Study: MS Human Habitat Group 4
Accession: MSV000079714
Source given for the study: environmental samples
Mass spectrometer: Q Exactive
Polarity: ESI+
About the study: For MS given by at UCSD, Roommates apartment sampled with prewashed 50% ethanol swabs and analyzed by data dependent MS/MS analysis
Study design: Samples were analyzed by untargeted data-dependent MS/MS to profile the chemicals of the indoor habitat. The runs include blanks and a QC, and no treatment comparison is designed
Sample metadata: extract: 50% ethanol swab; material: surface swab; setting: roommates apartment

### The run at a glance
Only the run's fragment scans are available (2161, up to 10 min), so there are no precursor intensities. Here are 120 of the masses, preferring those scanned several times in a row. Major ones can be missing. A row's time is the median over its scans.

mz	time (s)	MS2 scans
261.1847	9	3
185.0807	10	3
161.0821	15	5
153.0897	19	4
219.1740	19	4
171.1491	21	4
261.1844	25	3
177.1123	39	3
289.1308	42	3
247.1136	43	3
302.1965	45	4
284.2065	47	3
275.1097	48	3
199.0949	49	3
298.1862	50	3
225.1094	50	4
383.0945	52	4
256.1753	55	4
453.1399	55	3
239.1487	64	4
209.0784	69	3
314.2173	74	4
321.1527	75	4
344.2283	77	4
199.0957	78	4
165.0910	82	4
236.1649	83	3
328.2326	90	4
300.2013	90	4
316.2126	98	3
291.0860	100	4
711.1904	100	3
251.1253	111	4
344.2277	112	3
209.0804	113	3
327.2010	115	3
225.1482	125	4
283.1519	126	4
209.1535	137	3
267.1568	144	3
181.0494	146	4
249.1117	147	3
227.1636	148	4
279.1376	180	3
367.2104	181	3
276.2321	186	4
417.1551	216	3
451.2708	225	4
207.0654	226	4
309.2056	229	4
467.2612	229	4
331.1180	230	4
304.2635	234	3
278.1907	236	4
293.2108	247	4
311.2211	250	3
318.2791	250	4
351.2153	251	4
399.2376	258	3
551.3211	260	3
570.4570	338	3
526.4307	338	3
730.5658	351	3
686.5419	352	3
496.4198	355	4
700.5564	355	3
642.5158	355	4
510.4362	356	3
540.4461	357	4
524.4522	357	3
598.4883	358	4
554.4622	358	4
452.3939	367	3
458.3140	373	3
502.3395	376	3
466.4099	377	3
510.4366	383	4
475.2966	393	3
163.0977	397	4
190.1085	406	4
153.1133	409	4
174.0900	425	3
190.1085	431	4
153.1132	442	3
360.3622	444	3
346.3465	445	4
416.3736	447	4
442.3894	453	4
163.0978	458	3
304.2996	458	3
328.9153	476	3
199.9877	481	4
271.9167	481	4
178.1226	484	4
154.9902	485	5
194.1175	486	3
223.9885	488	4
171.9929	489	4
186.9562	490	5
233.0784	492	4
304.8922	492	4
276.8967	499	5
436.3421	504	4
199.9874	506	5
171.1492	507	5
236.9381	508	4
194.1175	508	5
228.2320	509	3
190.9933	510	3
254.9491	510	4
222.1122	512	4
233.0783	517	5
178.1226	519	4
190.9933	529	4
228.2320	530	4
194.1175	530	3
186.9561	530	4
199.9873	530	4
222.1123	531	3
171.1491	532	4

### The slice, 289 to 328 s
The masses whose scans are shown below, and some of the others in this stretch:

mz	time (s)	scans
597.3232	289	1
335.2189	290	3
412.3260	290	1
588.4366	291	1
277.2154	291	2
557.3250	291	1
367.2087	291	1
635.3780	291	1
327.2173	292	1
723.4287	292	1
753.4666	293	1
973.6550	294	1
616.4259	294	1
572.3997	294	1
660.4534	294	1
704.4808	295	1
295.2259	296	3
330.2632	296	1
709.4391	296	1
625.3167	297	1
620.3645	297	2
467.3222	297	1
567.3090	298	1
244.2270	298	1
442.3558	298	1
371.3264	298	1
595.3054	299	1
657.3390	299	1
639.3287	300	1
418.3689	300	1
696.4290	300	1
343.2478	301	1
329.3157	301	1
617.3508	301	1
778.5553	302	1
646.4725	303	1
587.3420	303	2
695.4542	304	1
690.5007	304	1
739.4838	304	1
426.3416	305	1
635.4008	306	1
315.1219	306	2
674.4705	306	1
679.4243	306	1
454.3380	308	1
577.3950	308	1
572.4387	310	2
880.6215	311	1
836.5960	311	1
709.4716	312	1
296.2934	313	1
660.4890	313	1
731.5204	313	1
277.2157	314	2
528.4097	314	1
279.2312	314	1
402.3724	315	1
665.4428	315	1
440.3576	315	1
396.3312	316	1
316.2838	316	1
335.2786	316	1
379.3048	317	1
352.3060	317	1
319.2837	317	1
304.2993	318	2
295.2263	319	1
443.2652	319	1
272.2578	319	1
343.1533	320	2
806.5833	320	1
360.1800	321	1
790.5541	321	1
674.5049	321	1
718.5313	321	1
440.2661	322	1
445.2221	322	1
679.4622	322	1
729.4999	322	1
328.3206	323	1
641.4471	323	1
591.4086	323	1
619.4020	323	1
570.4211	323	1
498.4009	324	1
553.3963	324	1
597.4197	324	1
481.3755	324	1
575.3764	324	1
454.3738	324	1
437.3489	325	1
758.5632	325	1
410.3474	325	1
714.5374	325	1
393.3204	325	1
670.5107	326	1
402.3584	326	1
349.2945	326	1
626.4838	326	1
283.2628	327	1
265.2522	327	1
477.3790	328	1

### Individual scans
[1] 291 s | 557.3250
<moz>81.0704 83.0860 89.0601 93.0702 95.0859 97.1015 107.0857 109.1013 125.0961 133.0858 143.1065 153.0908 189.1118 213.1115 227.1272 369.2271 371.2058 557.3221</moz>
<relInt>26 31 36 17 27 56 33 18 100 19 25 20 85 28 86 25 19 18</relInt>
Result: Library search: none. No formula scored well. Small ions: 125.0961 C8H13O+, 109.1013 C8H13+, 107.0857 C8H11+, 97.1015 C7H13+, 95.0859 C7H11+, 93.0702 C7H9+, 89.0601 C4H9O2+, 83.0860 C6H11+, 81.0704 C6H9+. Possible markers: 89.0601 (polyethylene glycol unit).

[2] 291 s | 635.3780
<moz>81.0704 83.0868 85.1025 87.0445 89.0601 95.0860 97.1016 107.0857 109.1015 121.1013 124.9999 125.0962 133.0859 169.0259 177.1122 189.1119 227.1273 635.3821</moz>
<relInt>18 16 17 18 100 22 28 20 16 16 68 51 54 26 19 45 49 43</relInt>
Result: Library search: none. No formula scored well. Small ions: 125.0962 C8H13O+, 121.1013 C9H13+, 109.1015 C8H13+, 107.0857 C8H11+, 97.1016 C7H13+, 95.0860 C7H11+, 89.0601 C4H9O2+, 87.0445 C4H7O2+, 81.0704 C6H9+. Possible markers: 89.0601 (polyethylene glycol unit).

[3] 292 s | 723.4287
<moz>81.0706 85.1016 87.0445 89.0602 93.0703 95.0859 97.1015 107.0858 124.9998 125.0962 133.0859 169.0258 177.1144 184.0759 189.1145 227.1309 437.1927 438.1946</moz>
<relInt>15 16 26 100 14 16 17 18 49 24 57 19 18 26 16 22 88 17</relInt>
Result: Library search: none. No formula scored well. Small ions: 125.0962 C8H13O+, 107.0858 C8H11+, 97.1015 C7H13+, 95.0859 C7H11+, 93.0703 C7H9+, 89.0602 C4H9O2+, 87.0445 C4H7O2+, 85.1016 C6H13+, 81.0706 C6H9+. Possible markers: 89.0602 (polyethylene glycol unit).

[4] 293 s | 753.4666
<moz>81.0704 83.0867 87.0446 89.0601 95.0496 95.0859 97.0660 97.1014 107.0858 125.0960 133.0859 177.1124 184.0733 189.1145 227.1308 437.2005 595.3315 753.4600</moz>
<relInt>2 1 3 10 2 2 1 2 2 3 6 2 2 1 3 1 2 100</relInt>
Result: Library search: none. No formula scored well. Small ions: 125.0960 C8H13O+, 107.0858 C8H11+, 97.1014 C7H13+, 95.0859 C7H11+, 95.0496 C6H7O+, 89.0601 C4H9O2+, 87.0446 C4H7O2+, 81.0704 C6H9+. Possible markers: 89.0601 (polyethylene glycol unit).

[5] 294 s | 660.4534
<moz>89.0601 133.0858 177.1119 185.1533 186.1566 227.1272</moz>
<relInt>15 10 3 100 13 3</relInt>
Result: Likely CCCCCCCCC(=O)OCCOCCOCCOCCOCCOCCOCCOCCOCCOCCOCCO (C31H62O13, [M+NH4]+). Class: Fatty Acyls.
Peaks:
- 185.1533 C11H21O2+
- 89.0601 C4H9O2+
Candidates for C31H62O13 [M+NH4]+, with the chance of each:
- CCCCCCCCC(=O)OCCOCCOCCOCCOCCOCCOCCOCCOCCOCCOCCO 0.72
- none of these 0.28

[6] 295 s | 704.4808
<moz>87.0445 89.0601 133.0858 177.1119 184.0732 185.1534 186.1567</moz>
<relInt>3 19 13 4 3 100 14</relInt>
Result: [M+NH4]+ of C33H66O14; best candidate, uncertain: CCCCCCCCC(=O)OCCOCCOCCOCCOCCOCCOCCOCCOCCOCCOCCOCCO. Class: Fatty Acyls.
Peaks:
- 185.1534 C11H21O2+
- 89.0601 C4H9O2+
Candidates for C33H66O14 [M+NH4]+, with the chance of each:
- CCCCCCCCC(=O)OCCOCCOCCOCCOCCOCCOCCOCCOCCOCCOCCOCCO 0.68
- none of these 0.32

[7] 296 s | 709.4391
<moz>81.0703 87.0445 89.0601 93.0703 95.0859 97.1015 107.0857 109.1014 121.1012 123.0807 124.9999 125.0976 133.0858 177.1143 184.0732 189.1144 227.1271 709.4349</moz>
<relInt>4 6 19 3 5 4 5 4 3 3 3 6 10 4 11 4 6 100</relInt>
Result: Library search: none. No formula scored well. Small ions: 123.0807 C8H11O+, 121.1012 C9H13+, 109.1014 C8H13+, 107.0857 C8H11+, 97.1015 C7H13+, 95.0859 C7H11+, 93.0703 C7H9+, 89.0601 C4H9O2+, 87.0445 C4H7O2+, 81.0703 C6H9+. Possible markers: 89.0601 (polyethylene glycol unit).

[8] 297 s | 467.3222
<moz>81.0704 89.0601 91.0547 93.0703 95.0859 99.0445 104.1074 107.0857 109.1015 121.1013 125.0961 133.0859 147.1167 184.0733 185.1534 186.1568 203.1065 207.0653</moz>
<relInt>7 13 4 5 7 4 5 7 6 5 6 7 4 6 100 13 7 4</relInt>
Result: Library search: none. Candidate ion formulas, none certain: C24H43N4O5+, score 0.45; C23H47O9+, score 0.12. Small ions: 125.0961 C8H13O+, 109.1015 C8H13+, 107.0857 C8H11+, 104.1074 C5H14NO+, 95.0859 C7H11+, 89.0601 C4H9O2+, 81.0704 C6H9+.

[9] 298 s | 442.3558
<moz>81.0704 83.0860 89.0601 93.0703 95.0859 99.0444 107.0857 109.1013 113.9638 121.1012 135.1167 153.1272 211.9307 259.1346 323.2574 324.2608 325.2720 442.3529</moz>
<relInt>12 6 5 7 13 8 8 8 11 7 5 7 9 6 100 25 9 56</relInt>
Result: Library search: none. No formula scored well. Small ions: 135.1167 C10H15+, 121.1012 C9H13+, 109.1013 C8H13+, 107.0857 C8H11+, 99.0444 C5H7O2+, 95.0859 C7H11+, 93.0703 C7H9+, 89.0601 C4H9O2+, 83.0860 C6H11+, 81.0704 C6H9+.

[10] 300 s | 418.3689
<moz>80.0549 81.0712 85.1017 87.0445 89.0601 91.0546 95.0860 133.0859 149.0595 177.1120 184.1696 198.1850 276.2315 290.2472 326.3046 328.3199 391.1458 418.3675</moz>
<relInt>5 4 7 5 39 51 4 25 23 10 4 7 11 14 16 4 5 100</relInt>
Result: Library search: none. No formula scored well. Small ions: 95.0860 C7H11+, 91.0546 C7H7+, 89.0601 C4H9O2+, 87.0445 C4H7O2+, 85.1017 C6H13+. Possible markers: 91.0546 (benzyl or tropylium), 89.0601 (polyethylene glycol unit).

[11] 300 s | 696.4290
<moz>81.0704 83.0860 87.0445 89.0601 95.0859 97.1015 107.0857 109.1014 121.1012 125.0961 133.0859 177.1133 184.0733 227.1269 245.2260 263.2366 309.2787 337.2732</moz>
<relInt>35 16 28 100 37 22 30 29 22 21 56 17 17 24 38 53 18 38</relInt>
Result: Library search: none. No formula scored well. Small ions: 125.0961 C8H13O+, 121.1012 C9H13+, 109.1014 C8H13+, 107.0857 C8H11+, 97.1015 C7H13+, 95.0859 C7H11+, 89.0601 C4H9O2+, 87.0445 C4H7O2+, 83.0860 C6H11+, 81.0704 C6H9+. Possible markers: 89.0601 (polyethylene glycol unit).

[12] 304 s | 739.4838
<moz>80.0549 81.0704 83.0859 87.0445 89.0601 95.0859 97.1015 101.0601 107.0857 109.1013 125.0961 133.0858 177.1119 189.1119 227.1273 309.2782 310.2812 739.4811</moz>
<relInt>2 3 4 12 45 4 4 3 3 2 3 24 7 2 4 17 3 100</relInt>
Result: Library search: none. Candidate ion formulas, none certain: C37H71O14+, score 0.52. If right, neutral C37H70O14, [M+H]+. If C37H71O14+: assigned product ions: 309.2782 C20H37O2+, 227.1273 C12H19O4+, 189.1119 C9H17O4+, 177.1119 C8H17O4+, 125.0961 C8H13O+, 109.1013 C8H13+, 107.0857 C8H11+, 101.0601 C5H9O2+, 97.1015 C7H13+, 95.0859 C7H11+, 89.0601 C4H9O2+, 87.0445 C4H7O2+, 83.0859 C6H11+, 81.0704 C6H9+.

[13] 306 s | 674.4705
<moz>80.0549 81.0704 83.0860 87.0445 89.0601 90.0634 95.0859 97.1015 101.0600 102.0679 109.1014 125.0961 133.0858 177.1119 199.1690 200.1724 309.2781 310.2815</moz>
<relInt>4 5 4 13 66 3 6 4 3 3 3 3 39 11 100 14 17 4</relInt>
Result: Best ion formula, uncertain: C32H68NO13+. This ion alone may not settle the call.
Peaks:
- 309.2781 C20H37O2+
- 199.1690 C12H23O2+
- 177.1119 C8H17O4+
- 95.0859 C7H11+
- 89.0601 C4H9O2+
- 87.0445 C4H7O2+
- 81.0704 C6H9+

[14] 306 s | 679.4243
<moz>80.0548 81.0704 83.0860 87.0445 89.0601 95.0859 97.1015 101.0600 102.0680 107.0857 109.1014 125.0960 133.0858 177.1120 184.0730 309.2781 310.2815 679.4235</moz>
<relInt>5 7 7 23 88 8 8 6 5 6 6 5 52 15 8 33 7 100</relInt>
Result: [M+Na]+ of C32H64O13; best candidate, uncertain: CCCCCCCCCC(=O)OCCOCCOCCOCCOCCOCCOCCOCCOCCOCCOCCO. This ion alone may not settle the call.
Peaks:
- 679.4235 C32H64NaO13+ precursor
- 309.2781 C20H37O2+
- 177.1120 C8H17O4+
- 125.0960 C8H13O+
- 109.1014 C8H13+
- 107.0857 C8H11+
- 101.0600 C5H9O2+
- 97.1015 C7H13+
- 95.0859 C7H11+
- 89.0601 C4H9O2+
- 87.0445 C4H7O2+
- 83.0860 C6H11+
- 81.0704 C6H9+

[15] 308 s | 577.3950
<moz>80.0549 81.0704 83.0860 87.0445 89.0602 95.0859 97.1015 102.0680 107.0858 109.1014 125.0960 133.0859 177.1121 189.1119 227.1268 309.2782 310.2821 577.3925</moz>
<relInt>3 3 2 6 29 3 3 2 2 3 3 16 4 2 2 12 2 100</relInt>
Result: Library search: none. Candidate ion formulas, none certain: C30H57O10+, score 0.64. If right, neutral C30H56O10, [M+H]+. If C30H57O10+: assigned ions: 309.2782 C20H37O2+, 189.1119 C9H17O4+, 177.1121 C8H17O4+, 125.0960 C8H13O+, 109.1014 C8H13+, 107.0858 C8H11+, 97.1015 C7H13+, 95.0859 C7H11+, 89.0602 C4H9O2+, 87.0445 C4H7O2+, 83.0860 C6H11+, 81.0704 C6H9+.

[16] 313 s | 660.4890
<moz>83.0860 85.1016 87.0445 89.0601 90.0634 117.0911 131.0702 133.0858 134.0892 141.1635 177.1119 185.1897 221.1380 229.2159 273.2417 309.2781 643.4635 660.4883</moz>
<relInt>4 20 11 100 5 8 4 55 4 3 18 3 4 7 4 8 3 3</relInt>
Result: Tentatively CCCCCCCCCCOCCOCCOCCOCCOCCOCCOCCOCCOCCOCCOCCO or a related isomer (C32H66O12, [M+NH4]+). Class: Organooxygen compounds.
Peaks:
- 660.4883 C32H70NO12+ precursor
- 309.2781 C20H37O2+
- 273.2417 C16H33O3+
- 229.2159 C14H29O2+
- 221.1380 C10H21O5+
- 177.1119 C8H17O4+
- 117.0911 C6H13O2+
- 89.0601 C4H9O2+
- 87.0445 C4H7O2+
- 85.1016 C6H13+
- 83.0860 C6H11+

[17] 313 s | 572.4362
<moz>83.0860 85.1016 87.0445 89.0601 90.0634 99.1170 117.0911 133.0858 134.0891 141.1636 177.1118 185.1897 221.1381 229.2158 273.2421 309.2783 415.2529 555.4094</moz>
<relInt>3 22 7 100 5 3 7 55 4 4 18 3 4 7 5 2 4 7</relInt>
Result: Tentatively CCCCCCCCCCOCCOCCOCCOCCOCCOCCOCCOCCOCCO or a related isomer (C28H58O10, [M+NH4]+).
Peaks:
- 555.4094 C28H59O10+ (loss of NH3)
- 273.2421 C16H33O3+
- 229.2158 C14H29O2+
- 177.1118 C8H17O4+
- 117.0911 C6H13O2+
- 89.0601 C4H9O2+
- 87.0445 C4H7O2+
- 85.1016 C6H13+

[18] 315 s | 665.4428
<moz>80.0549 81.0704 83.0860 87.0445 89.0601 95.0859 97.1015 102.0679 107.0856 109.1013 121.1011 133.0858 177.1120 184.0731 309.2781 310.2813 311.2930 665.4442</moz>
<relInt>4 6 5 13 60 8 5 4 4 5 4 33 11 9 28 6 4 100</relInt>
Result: Appears at about the same time as scan 16, and together they fit one molecule, C32H66O12, as [M+NH4]+ there and [M+Na]+ here. So this ion is probably C32H66NaO12+.
Peaks:
- 665.4442 C32H66NaO12+ precursor
- 177.1120 C8H17O4+
- 121.1011 C9H13+
- 109.1013 C8H13+
- 107.0856 C8H11+
- 97.1015 C7H13+
- 95.0859 C7H11+
- 89.0601 C4H9O2+
- 87.0445 C4H7O2+
- 83.0860 C6H11+
- 81.0704 C6H9+

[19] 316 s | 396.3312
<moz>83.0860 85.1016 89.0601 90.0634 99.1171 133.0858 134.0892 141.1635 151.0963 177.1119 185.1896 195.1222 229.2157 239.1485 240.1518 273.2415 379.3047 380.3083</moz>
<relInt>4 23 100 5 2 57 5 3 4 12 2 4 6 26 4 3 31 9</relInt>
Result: Tentatively 2-[2-[2-[2-(2-decoxyethoxy)ethoxy]ethoxy]ethoxy]ethanol, CCCCCCCCCCOCCOCCOCCOCCOCCO or a related isomer (C20H42O6, [M+NH4]+). Class: Organooxygen compounds.
Peaks:
- 379.3047 C20H43O6+ (loss of NH3)
- 239.1485 C10H23O6+
- 177.1119 C8H17O4+
- 151.0963 C6H15O4+
- 89.0601 C4H9O2+
- 85.1016 C6H13+

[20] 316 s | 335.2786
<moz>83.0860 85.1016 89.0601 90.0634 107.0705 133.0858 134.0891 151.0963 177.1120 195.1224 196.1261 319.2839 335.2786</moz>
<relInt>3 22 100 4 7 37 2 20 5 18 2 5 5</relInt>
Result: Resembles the [M+H]+ spectrum of Tetraethyleneglycol monobutyl ether (CCCCOCCOCCOCCOCCO, m/z 251.1853); the precursor differs by +C6H12. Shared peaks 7, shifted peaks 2. That gives C18H38O5 ([M+H]+). The link is tentative.
Peaks:
- 335.2786 C18H39O5+ precursor
- 195.1224 C8H19O5+
- 151.0963 C6H15O4+
- 107.0705 C4H11O3+
- 83.0860 C6H11+

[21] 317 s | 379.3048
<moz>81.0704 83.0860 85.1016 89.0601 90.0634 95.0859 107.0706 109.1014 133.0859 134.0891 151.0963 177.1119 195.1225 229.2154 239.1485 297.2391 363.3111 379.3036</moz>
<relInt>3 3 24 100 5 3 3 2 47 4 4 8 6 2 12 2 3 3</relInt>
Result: Appears at about the same time as scan 19, and the two masses fit one molecule, C20H42O6, as [M+NH4]+ there and [M+H]+ here. The ion is then C20H43O6+.
Peaks:
- 379.3036 C20H43O6+ precursor
- 239.1485 C10H23O6+
- 195.1225 C8H19O5+
- 177.1119 C8H17O4+
- 89.0601 C4H9O2+
- 85.1016 C6H13+

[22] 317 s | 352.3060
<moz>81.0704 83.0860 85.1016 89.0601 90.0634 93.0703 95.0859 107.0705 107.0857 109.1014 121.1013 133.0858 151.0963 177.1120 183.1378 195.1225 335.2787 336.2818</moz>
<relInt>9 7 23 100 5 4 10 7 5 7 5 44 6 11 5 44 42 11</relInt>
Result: Appears at about the same time as scan 20, and together they fit one molecule, C18H38O5, as [M+H]+ there and [M+NH4]+ here. That would make the ion C18H42NO5+.
Peaks:
- 335.2787 C18H39O5+ (loss of NH3)
- 195.1225 C8H19O5+
- 183.1378 C11H19O2+
- 151.0963 C6H15O4+
- 121.1013 C9H13+
- 109.1014 C8H13+
- 107.0857 C8H11+
- 107.0705 C4H11O3+
- 95.0859 C7H11+
- 93.0703 C7H9+
- 85.1016 C6H13+
- 83.0860 C6H11+
- 81.0704 C6H9+
Candidates for C18H38O5 [M+NH4]+, with the chance of each:
- 2-[2-[2-(2-decoxyethoxy)ethoxy]ethoxy]ethanol, CCCCCCCCCCOCCOCCOCCOCCO 0.37
- 2-[2-[2-[2-(8-methylnonoxy)ethoxy]ethoxy]ethoxy]ethanol, CC(C)CCCCCCCOCCOCCOCCOCCO 0.05
- none of these 0.58

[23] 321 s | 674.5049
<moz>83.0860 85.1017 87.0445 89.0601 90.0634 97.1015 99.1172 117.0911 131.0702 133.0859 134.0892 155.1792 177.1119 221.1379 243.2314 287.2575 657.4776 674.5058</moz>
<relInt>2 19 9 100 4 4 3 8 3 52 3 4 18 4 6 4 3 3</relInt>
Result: C33H72NO12+; most likely C33H68O12 as [M+NH4]+. No structure assigned. Class: Organooxygen compounds.
Peaks:
- 674.5058 C33H72NO12+ precursor
- 243.2314 C15H31O2+
- 177.1119 C8H17O4+
- 117.0911 C6H13O2+
- 89.0601 C4H9O2+
- 87.0445 C4H7O2+
- 85.1017 C6H13+
Candidates for C33H68O12 [M+NH4]+, with the chance of each:
- CCCCCCCCCCCOCCOCCOCCOCCOCCOCCOCCOCCOCCOCCOCCO 0.55
- none of these 0.45

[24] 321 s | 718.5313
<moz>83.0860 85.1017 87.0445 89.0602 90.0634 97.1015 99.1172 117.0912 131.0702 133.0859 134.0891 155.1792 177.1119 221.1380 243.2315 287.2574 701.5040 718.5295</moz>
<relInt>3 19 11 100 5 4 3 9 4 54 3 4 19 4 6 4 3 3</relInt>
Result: C35H76NO13+; most likely C35H72O13 as [M+NH4]+. No structure assigned. Class: Organooxygen compounds.
Peaks:
- 718.5295 C35H76NO13+ precursor
- 243.2315 C15H31O2+
- 177.1119 C8H17O4+
- 117.0912 C6H13O2+
- 97.1015 C7H13+
- 89.0602 C4H9O2+
- 87.0445 C4H7O2+
- 85.1017 C6H13+
Candidates for C35H72O13 [M+NH4]+, with the chance of each:
- CCCCCCCCCCCOCCOCCOCCOCCOCCOCCOCCOCCOCCOCCOCCOCCO 0.48
- none of these 0.52

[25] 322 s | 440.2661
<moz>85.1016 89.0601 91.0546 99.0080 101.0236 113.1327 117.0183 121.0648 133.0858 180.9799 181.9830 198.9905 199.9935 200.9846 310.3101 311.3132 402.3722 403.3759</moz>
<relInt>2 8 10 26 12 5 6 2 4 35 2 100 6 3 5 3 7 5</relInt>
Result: [M+NH4]+ of C20H38O7S; best candidate, uncertain: Docusate, CCCCC(CC)COC(=O)CC(C(=O)OCC(CC)CCCC)S(=O)(=O)O. Class: Fatty Acyls.
Peaks:
- 198.9905 C4H7O7S+
- 180.9799 C4H5O6S+
- 117.0183 C4H5O4+
- 113.1327 C8H17+
- 101.0236 C4H5O3+
- 99.0080 C4H3O3+
- 91.0546 C7H7+
- 89.0601 C4H9O2+
Candidates for C20H38O7S [M+NH4]+, with the chance of each:
- Docusate, CCCCC(CC)COC(=O)CC(C(=O)OCC(CC)CCCC)S(=O)(=O)O 0.63
- 1,4-di(octan-3-yloxy)-1,4-dioxobutane-2-sulfonic acid, CCCCCC(CC)OC(=O)CC(C(=O)OC(CC)CCCCC)S(=O)(=O)O 0.04
- 1,4-dioctoxy-1,4-dioxobutane-2-sulfonic acid, CCCCCCCCOC(=O)CC(C(=O)OCCCCCCCC)S(=O)(=O)O 0.03
- none of these 0.30

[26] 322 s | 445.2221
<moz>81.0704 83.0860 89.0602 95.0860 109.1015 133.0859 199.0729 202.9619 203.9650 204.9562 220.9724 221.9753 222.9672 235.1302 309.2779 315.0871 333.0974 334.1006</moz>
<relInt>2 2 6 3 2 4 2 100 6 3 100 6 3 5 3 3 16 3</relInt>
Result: Comes out with scan 25, and the two masses fit one molecule, C20H38O7S, as [M+NH4]+ there and [M+Na]+ here. Likely Docusate, CCCCC(CC)COC(=O)CC(C(=O)OCC(CC)CCCC)S(=O)(=O)O (C20H38O7S, [M+Na]+).
Peaks:
- 333.0974 C12H22NaO7S+
- 235.1302 C12H20NaO3+
- 220.9724 C4H6NaO7S+
- 202.9619 C4H4NaO6S+
- 89.0602 C4H9O2+
Candidates for C20H38O7S [M+Na]+, with the chance of each:
- Docusate, CCCCC(CC)COC(=O)CC(C(=O)OCC(CC)CCCC)S(=O)(=O)O 0.72
- 1,4-dioctoxy-1,4-dioxobutane-2-sulfonic acid, CCCCCCCCOC(=O)CC(C(=O)OCCCCCCCC)S(=O)(=O)O 0.06
- none of these 0.22

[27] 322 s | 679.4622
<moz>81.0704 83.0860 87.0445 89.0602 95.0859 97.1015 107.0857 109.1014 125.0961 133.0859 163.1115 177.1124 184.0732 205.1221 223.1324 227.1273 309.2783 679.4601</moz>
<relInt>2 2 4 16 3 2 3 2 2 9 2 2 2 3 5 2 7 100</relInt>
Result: Comes out with scan 23, and the two masses fit one molecule, C33H68O12, as [M+NH4]+ there and [M+Na]+ here. Tentatively CCCCCCCCCCCOCCOCCOCCOCCOCCOCCOCCOCCOCCOCCOCCO or a related isomer (C33H68O12, [M+Na]+). Class: Organooxygen compounds. This ion alone may not settle the call.
Peaks:
- 679.4601 C33H68NaO12+ precursor
- 309.2783 C20H37O2+
- 227.1273 C12H19O4+
- 223.1324 C13H19O3+
- 205.1221 C13H17O2+
- 177.1124 C8H17O4+
- 163.1115 C11H15O+
- 125.0961 C8H13O+
- 109.1014 C8H13+
- 107.0857 C8H11+
- 97.1015 C7H13+
- 95.0859 C7H11+
- 89.0602 C4H9O2+
- 87.0445 C4H7O2+
- 83.0860 C6H11+
- 81.0704 C6H9+

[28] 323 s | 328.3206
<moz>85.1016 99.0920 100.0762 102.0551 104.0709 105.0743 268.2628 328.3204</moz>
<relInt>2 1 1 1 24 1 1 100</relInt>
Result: Composition C20H42NO2+; not identified further.
Peaks:
- 328.3204 C20H42NO2+ precursor
- 104.0709 C4H10NO2+
- 85.1016 C6H13+
Candidates for C20H41NO2 [M+H]+, with the chance of each:
- carboxymethyl-hexadecyl-dimethylazanium, CCCCCCCCCCCCCCCC[N+](C)(C)CC(=O)[O-] 0.43
- none of these 0.57

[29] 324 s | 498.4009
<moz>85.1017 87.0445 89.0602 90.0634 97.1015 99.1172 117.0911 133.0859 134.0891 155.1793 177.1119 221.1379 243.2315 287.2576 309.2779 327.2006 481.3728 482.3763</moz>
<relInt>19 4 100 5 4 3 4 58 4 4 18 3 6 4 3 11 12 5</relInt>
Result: Tentatively CCCCCCCCCCCOCCOCCOCCOCCOCCOCCOCCO or a related isomer (C25H52O8, [M+NH4]+). Class: Organooxygen compounds.
Peaks:
- 481.3728 C25H53O8+ (loss of NH3)
- 327.2006 C14H31O8+
- 243.2315 C15H31O2+
- 177.1119 C8H17O4+
- 117.0911 C6H13O2+
- 89.0602 C4H9O2+
- 85.1017 C6H13+

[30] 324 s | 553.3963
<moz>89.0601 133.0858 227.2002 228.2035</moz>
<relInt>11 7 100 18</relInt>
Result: Composition C28H57O10+; not identified further.
Peaks:
- 227.2002 C14H27O2+
- 89.0601 C4H9O2+

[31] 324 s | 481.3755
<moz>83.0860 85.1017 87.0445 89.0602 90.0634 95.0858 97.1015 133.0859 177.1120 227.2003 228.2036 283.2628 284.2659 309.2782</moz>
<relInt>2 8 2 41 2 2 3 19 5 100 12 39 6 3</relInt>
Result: Comes out with scan 29, and the two masses fit one molecule, C25H52O8, as [M+NH4]+ there and [M+H]+ here. That would make the ion C25H53O8+.
Peaks:
- 227.2003 C14H27O2+
- 177.1120 C8H17O4+
- 89.0602 C4H9O2+
- 85.1017 C6H13+
Candidates for C25H52O8 [M+H]+, with the chance of each:
- CCCCCCCCCCCOCCOCCOCCOCCOCCOCCOCCO 0.34
- none of these 0.66

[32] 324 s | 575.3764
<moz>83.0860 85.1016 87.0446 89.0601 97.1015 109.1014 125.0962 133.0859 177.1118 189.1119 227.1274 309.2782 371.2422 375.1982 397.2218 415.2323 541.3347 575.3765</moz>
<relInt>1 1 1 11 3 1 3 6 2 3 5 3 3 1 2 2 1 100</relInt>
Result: [M+Na]+ of C28H56O10; probably CCCCCCCCCCCC(=O)OCCOCCOCCOCCOCCOCCOCCOCCO or a near isomer. Class: Fatty Acyls. This ion alone may not settle the call.
Peaks:
- 575.3765 C28H56NaO10+ precursor
- 415.2323 C19H36NaO8+
- 375.1982 C16H32NaO8+
- 371.2422 C18H36NaO6+
- 309.2782 C20H37O2+
- 227.1274 C12H19O4+
- 189.1119 C9H17O4+
- 177.1118 C8H17O4+
- 125.0962 C8H13O+
- 109.1014 C8H13+
- 97.1015 C7H13+
- 89.0601 C4H9O2+
- 87.0446 C4H7O2+
- 85.1016 C6H13+
- 83.0860 C6H11+

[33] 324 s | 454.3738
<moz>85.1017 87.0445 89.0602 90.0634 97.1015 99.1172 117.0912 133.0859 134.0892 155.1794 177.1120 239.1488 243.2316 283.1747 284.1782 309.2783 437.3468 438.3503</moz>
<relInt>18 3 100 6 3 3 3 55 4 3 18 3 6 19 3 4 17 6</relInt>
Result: Tentatively CCCCCCCCCCCOCCOCCOCCOCCOCCOCCO or a related isomer (C23H48O7, [M+NH4]+). Class: Organooxygen compounds.
Peaks:
- 437.3468 C23H49O7+ (loss of NH3)
- 283.1747 C12H27O7+
- 243.2316 C15H31O2+
- 177.1120 C8H17O4+
- 89.0602 C4H9O2+
- 85.1017 C6H13+

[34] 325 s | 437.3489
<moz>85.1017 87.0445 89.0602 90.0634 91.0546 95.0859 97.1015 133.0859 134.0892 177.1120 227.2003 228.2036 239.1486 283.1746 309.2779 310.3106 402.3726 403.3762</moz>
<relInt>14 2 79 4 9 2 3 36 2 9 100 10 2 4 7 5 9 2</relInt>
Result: Appears at about the same time as scan 33, and the two masses fit one molecule, C23H48O7, as [M+NH4]+ there and [M+H]+ here. The ion is then C23H49O7+.
Peaks:
- 227.2003 C14H27O2+
- 177.1120 C8H17O4+
- 91.0546 C7H7+
- 89.0602 C4H9O2+
- 85.1017 C6H13+
Candidates for C23H48O7 [M+H]+, with the chance of each:
- CCCCCCCCCCCOCCOCCOCCOCCOCCOCCO 0.47
- none of these 0.53

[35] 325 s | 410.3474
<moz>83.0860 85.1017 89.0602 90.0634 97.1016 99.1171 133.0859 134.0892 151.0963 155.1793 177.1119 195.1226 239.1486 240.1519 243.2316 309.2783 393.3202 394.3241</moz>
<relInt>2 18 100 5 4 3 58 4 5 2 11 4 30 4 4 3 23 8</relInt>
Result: Tentatively 2-[2-[2-[2-(2-undecoxyethoxy)ethoxy]ethoxy]ethoxy]ethanol, CCCCCCCCCCCOCCOCCOCCOCCOCCO or a related isomer (C21H44O6, [M+NH4]+).
Peaks:
- 393.3202 C21H45O6+ (loss of NH3)
- 239.1486 C10H23O6+
- 195.1226 C8H19O5+
- 151.0963 C6H15O4+
- 85.1017 C6H13+

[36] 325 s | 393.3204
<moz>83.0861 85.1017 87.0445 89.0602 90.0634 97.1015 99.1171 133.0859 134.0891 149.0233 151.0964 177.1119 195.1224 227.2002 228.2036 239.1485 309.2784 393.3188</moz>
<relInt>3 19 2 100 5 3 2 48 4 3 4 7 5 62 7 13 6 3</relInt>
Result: Elutes with scan 35, and the two masses fit one molecule, C21H44O6, as [M+NH4]+ there and [M+H]+ here. The ion is then C21H45O6+.
Peaks:
- 393.3188 C21H45O6+ precursor
- 309.2784 C20H37O2+
- 239.1485 C10H23O6+
- 195.1224 C8H19O5+
- 151.0964 C6H15O4+
- 85.1017 C6H13+
Candidates for C21H44O6 [M+H]+, with the chance of each:
- 2-[2-[2-[2-(2-undecoxyethoxy)ethoxy]ethoxy]ethoxy]ethanol, CCCCCCCCCCCOCCOCCOCCOCCOCCO 0.48
- CCCCCCCC(C)CCOCCOCCOCCOCCOCCO 0.07
- CCCCCCCCC(C)COCCOCCOCCOCCOCCO 0.05
- CCC(C)CCCCCCCOCCOCCOCCOCCOCCO 0.03
- none of these 0.37

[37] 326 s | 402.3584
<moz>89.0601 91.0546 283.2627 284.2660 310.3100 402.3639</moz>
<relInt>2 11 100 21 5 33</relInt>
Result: Tentatively 2-hexadecanoyloxyethyl-bis(2-hydroxyethyl)-methylazanium, CCCCCCCCCCCCCCCC(=O)OCC[N+](C)(CCO)CCO or a related isomer (C23H48NO4, [M]+).
Peaks:
- 310.3100 C20H40NO+ (loss of C3H8O3)
- 283.2627 C18H35O2+
- 91.0546 C7H7+

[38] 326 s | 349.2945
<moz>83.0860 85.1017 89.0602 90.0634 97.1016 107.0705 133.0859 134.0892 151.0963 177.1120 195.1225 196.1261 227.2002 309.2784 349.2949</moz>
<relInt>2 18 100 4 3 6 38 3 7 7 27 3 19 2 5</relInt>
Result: C19H41O5+; most likely C19H40O5 as [M+H]+. No structure assigned. Class: Organooxygen compounds.
Peaks:
- 349.2949 C19H41O5+ precursor
- 195.1225 C8H19O5+
- 151.0963 C6H15O4+
- 107.0705 C4H11O3+
- 85.1017 C6H13+

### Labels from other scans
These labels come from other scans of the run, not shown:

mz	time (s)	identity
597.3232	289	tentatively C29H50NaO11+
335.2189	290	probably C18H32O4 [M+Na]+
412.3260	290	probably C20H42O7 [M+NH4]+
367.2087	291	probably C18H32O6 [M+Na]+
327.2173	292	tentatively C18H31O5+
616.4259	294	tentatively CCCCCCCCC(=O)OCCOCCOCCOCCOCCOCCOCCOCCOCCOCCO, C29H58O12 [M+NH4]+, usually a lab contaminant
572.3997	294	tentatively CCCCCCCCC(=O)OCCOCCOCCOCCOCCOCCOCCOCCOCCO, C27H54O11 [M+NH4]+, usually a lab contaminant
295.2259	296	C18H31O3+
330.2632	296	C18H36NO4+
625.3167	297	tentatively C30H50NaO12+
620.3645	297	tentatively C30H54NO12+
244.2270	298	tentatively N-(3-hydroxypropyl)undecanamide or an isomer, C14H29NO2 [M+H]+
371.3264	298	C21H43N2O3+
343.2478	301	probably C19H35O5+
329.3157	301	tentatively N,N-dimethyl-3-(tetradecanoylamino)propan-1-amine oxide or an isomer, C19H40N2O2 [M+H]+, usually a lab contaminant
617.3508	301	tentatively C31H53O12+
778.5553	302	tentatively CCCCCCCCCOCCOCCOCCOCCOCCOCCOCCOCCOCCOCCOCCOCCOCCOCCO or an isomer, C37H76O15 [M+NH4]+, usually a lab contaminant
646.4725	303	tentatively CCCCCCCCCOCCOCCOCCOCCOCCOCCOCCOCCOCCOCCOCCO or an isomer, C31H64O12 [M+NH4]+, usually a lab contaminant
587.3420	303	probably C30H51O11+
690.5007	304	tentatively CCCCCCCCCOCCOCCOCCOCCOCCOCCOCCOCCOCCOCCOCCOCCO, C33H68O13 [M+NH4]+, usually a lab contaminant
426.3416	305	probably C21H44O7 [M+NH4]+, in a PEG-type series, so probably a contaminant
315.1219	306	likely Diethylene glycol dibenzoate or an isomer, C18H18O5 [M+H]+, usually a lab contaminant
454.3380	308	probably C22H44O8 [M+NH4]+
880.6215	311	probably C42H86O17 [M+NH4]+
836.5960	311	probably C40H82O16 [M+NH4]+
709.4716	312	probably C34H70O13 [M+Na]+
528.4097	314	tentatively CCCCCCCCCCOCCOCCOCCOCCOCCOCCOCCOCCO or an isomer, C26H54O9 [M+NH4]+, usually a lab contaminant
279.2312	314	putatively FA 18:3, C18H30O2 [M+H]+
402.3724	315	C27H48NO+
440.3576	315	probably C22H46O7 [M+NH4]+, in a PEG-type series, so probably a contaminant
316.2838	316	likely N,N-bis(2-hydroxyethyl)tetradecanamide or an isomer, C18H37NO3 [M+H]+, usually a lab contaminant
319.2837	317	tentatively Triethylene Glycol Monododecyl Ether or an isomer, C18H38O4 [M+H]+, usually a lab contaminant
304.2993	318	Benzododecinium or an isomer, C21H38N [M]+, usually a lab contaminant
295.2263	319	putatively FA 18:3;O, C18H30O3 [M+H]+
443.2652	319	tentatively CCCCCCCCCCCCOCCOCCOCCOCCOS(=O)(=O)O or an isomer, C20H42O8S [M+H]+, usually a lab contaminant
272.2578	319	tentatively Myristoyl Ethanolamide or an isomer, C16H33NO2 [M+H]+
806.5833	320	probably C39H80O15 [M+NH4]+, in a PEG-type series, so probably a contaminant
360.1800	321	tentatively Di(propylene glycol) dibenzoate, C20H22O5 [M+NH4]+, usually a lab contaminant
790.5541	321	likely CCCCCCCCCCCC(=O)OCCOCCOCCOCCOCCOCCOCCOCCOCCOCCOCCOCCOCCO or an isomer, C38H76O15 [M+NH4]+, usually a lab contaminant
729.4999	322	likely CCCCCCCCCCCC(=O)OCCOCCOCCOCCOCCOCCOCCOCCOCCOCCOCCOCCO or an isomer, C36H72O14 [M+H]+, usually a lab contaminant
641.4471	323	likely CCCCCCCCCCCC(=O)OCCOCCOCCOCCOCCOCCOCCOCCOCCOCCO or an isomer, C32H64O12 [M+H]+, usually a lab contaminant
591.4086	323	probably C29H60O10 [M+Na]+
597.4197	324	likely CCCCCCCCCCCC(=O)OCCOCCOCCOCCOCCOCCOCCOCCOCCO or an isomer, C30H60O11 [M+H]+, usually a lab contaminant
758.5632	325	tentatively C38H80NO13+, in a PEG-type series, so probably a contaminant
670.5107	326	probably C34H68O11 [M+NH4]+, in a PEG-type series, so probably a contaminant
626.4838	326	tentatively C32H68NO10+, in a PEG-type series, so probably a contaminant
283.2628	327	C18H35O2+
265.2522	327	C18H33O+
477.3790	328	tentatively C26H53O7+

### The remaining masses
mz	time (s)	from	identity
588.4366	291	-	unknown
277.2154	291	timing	probably [M+H-2H2O]+ of the molecule that gives 335.2189 (C18H32O4)
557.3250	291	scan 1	unknown
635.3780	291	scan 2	unknown
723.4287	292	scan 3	unknown
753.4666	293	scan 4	unknown
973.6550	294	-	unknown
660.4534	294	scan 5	likely CCCCCCCCC(=O)OCCOCCOCCOCCOCCOCCOCCOCCOCCOCCOCCO, C31H62O13 [M+NH4]+, usually a lab contaminant
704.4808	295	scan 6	tentatively CCCCCCCCC(=O)OCCOCCOCCOCCOCCOCCOCCOCCOCCOCCOCCOCCO, C33H66O14 [M+NH4]+, usually a lab contaminant
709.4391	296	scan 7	unknown
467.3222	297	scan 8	unknown
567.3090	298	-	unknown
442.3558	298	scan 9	unknown
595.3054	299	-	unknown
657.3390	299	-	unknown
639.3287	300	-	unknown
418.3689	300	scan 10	unknown
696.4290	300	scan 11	unknown
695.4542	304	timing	probably [M+Na]+ of the molecule that gives 690.5007 (C33H68O13), usually a lab contaminant
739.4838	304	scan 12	unknown
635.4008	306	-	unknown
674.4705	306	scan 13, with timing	probably [M+NH4]+ of the molecule that gives 679.4243 (C32H64O13), usually a lab contaminant
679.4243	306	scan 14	tentatively CCCCCCCCCC(=O)OCCOCCOCCOCCOCCOCCOCCOCCOCCOCCOCCO, C32H64O13 [M+Na]+, usually a lab contaminant
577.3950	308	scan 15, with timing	probably [M+Na]+ of the molecule that gives 572.4387 (tentatively CCCCCCCCCCOCCOCCOCCOCCOCCOCCOCCOCCOCCO or an isomer), usually a lab contaminant
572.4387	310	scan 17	tentatively CCCCCCCCCCOCCOCCOCCOCCOCCOCCOCCOCCOCCO or an isomer, C28H58O10 [M+NH4]+, usually a lab contaminant
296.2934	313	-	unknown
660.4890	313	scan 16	tentatively CCCCCCCCCCOCCOCCOCCOCCOCCOCCOCCOCCOCCOCCOCCO or an isomer, C32H66O12 [M+NH4]+, usually a lab contaminant
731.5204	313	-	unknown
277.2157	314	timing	probably [M+H-H2O]+ of the molecule that gives 295.2263 (putatively FA 18:3;O)
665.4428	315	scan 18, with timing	probably [M+Na]+ of the molecule that gives 660.4890 (tentatively CCCCCCCCCCOCCOCCOCCOCCOCCOCCOCCOCCOCCOCCOCCO or an isomer), usually a lab contaminant
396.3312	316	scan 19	tentatively 2-[2-[2-[2-(2-decoxyethoxy)ethoxy]ethoxy]ethoxy]ethanol or an isomer, C20H42O6 [M+NH4]+, usually a lab contaminant
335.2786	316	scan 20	probably C18H38O5 [M+H]+
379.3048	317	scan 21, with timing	probably [M+H]+ of the molecule that gives 396.3312 (C20H42O6), usually a lab contaminant
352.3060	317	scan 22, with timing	probably [M+NH4]+ of the molecule that gives 335.2786 (C18H38O5)
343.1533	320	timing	probably [M+H]+ of the molecule that gives 360.1800 (tentatively Di(propylene glycol) dibenzoate), usually a lab contaminant
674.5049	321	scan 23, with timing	probably [M+NH4]+ of the molecule that gives 679.4622 (C33H68O12), usually a lab contaminant
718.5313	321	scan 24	probably C35H72O13 [M+NH4]+, in a PEG-type series, so probably a contaminant
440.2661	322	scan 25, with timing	probably [M+NH4]+ of the molecule that gives 445.2221 (likely Docusate), usually a lab contaminant
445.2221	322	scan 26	likely Docusate, C20H38O7S [M+Na]+, usually a lab contaminant
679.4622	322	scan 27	tentatively CCCCCCCCCCCOCCOCCOCCOCCOCCOCCOCCOCCOCCOCCOCCO or an isomer, C33H68O12 [M+Na]+, usually a lab contaminant
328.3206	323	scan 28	C20H42NO2+
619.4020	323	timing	probably [M+Na]+ of the molecule that gives 597.4197 (likely CCCCCCCCCCCC(=O)OCCOCCOCCOCCOCCOCCOCCOCCOCCO or an isomer), usually a lab contaminant
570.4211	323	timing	probably [M+NH4]+ of the molecule that gives 575.3764 (likely CCCCCCCCCCCC(=O)OCCOCCOCCOCCOCCOCCOCCOCCO or an isomer), usually a lab contaminant
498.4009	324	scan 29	tentatively CCCCCCCCCCCOCCOCCOCCOCCOCCOCCOCCO or an isomer, C25H52O8 [M+NH4]+, usually a lab contaminant
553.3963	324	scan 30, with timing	probably [M+H]+ of the molecule that gives 575.3764 (likely CCCCCCCCCCCC(=O)OCCOCCOCCOCCOCCOCCOCCOCCO or an isomer), usually a lab contaminant
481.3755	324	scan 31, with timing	probably [M+H]+ of the molecule that gives 498.4009 (tentatively CCCCCCCCCCCOCCOCCOCCOCCOCCOCCOCCO or an isomer), usually a lab contaminant
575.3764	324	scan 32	likely CCCCCCCCCCCC(=O)OCCOCCOCCOCCOCCOCCOCCOCCO or an isomer, C28H56O10 [M+Na]+, usually a lab contaminant
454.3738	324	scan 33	tentatively CCCCCCCCCCCOCCOCCOCCOCCOCCOCCO or an isomer, C23H48O7 [M+NH4]+, usually a lab contaminant
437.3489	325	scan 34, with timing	probably [M+H]+ of the molecule that gives 454.3738 (tentatively CCCCCCCCCCCOCCOCCOCCOCCOCCOCCO or an isomer), usually a lab contaminant
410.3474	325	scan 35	tentatively 2-[2-[2-[2-(2-undecoxyethoxy)ethoxy]ethoxy]ethoxy]ethanol or an isomer, C21H44O6 [M+NH4]+, usually a lab contaminant
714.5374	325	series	probably a PEG-type polymer or detergent, in a series with steps of C2H4O
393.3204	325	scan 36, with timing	probably [M+H]+ of the molecule that gives 410.3474 (C21H44O6), usually a lab contaminant
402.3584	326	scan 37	tentatively 2-hexadecanoyloxyethyl-bis(2-hydroxyethyl)-methylazanium or an isomer, C23H48NO4 [M]+, usually a lab contaminant
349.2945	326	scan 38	probably C19H40O5 [M+H]+

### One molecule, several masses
- At 290 s, 2 masses probably come from one molecule, C18H32O4: 335.2189 [M+Na]+ and 277.2154 [M+H-2H2O]+.
- At 304 s, 2 masses probably come from one molecule, tentatively CCCCCCCCCOCCOCCOCCOCCOCCOCCOCCOCCOCCOCCOCCOCCO (C33H68O13), usually a lab contaminant: 690.5007 [M+NH4]+ and 695.4542 [M+Na]+.
- At 306 s, 2 masses probably come from one molecule, tentatively CCCCCCCCCC(=O)OCCOCCOCCOCCOCCOCCOCCOCCOCCOCCOCCO (C32H64O13), usually a lab contaminant: 679.4243 [M+Na]+ and 674.4705 [M+NH4]+.
- At 310 s, 2 masses probably come from one molecule, tentatively CCCCCCCCCCOCCOCCOCCOCCOCCOCCOCCOCCOCCO or an isomer (C28H58O10), usually a lab contaminant: 572.4387 [M+NH4]+ and 577.3950 [M+Na]+.
- At 313 s, 2 masses probably come from one molecule, tentatively CCCCCCCCCCOCCOCCOCCOCCOCCOCCOCCOCCOCCOCCOCCO or an isomer (C32H66O12), usually a lab contaminant: 660.4890 [M+NH4]+ and 665.4428 [M+Na]+.
- At 316 s, 2 masses probably come from one molecule, tentatively 2-[2-[2-[2-(2-decoxyethoxy)ethoxy]ethoxy]ethoxy]ethanol or an isomer (C20H42O6), usually a lab contaminant: 396.3312 [M+NH4]+ and 379.3048 [M+H]+.
- At 316 s, 2 masses probably come from one molecule, C18H38O5: 335.2786 [M+H]+ and 352.3060 [M+NH4]+.
- At 319 s, 2 masses probably come from one molecule, putatively FA 18:3;O (C18H30O3): 295.2263 [M+H]+ and 277.2157 [M+H-H2O]+.
- At 321 s, 2 masses probably come from one molecule, tentatively Di(propylene glycol) dibenzoate (C20H22O5), usually a lab contaminant: 360.1800 [M+NH4]+ and 343.1533 [M+H]+.
- At 322 s, 2 masses probably come from one molecule, likely Docusate (C20H38O7S), usually a lab contaminant: 445.2221 [M+Na]+ and 440.2661 [M+NH4]+.
- At 322 s, 2 masses probably come from one molecule, tentatively CCCCCCCCCCCOCCOCCOCCOCCOCCOCCOCCOCCOCCOCCOCCO or an isomer (C33H68O12), usually a lab contaminant: 679.4622 [M+Na]+ and 674.5049 [M+NH4]+.
- At 324 s, 2 masses probably come from one molecule, tentatively CCCCCCCCCCCOCCOCCOCCOCCOCCOCCOCCO or an isomer (C25H52O8), usually a lab contaminant: 498.4009 [M+NH4]+ and 481.3755 [M+H]+.
- At 324 s, 2 masses probably come from one molecule, likely CCCCCCCCCCCC(=O)OCCOCCOCCOCCOCCOCCOCCOCCOCCO or an isomer (C30H60O11), usually a lab contaminant: 597.4197 [M+H]+ and 619.4020 [M+Na]+.
- At 324 s, 3 masses probably come from one molecule, likely CCCCCCCCCCCC(=O)OCCOCCOCCOCCOCCOCCOCCOCCO or an isomer (C28H56O10), usually a lab contaminant: 575.3764 [M+Na]+, 553.3963 [M+H]+ and 570.4211 [M+NH4]+.
- At 324 s, 2 masses probably come from one molecule, tentatively CCCCCCCCCCCOCCOCCOCCOCCOCCOCCO or an isomer (C23H48O7), usually a lab contaminant: 454.3738 [M+NH4]+ and 437.3489 [M+H]+.
- At 325 s, 2 masses probably come from one molecule, tentatively 2-[2-[2-[2-(2-undecoxyethoxy)ethoxy]ethoxy]ethoxy]ethanol or an isomer (C21H44O6), usually a lab contaminant: 410.3474 [M+NH4]+ and 393.3204 [M+H]+.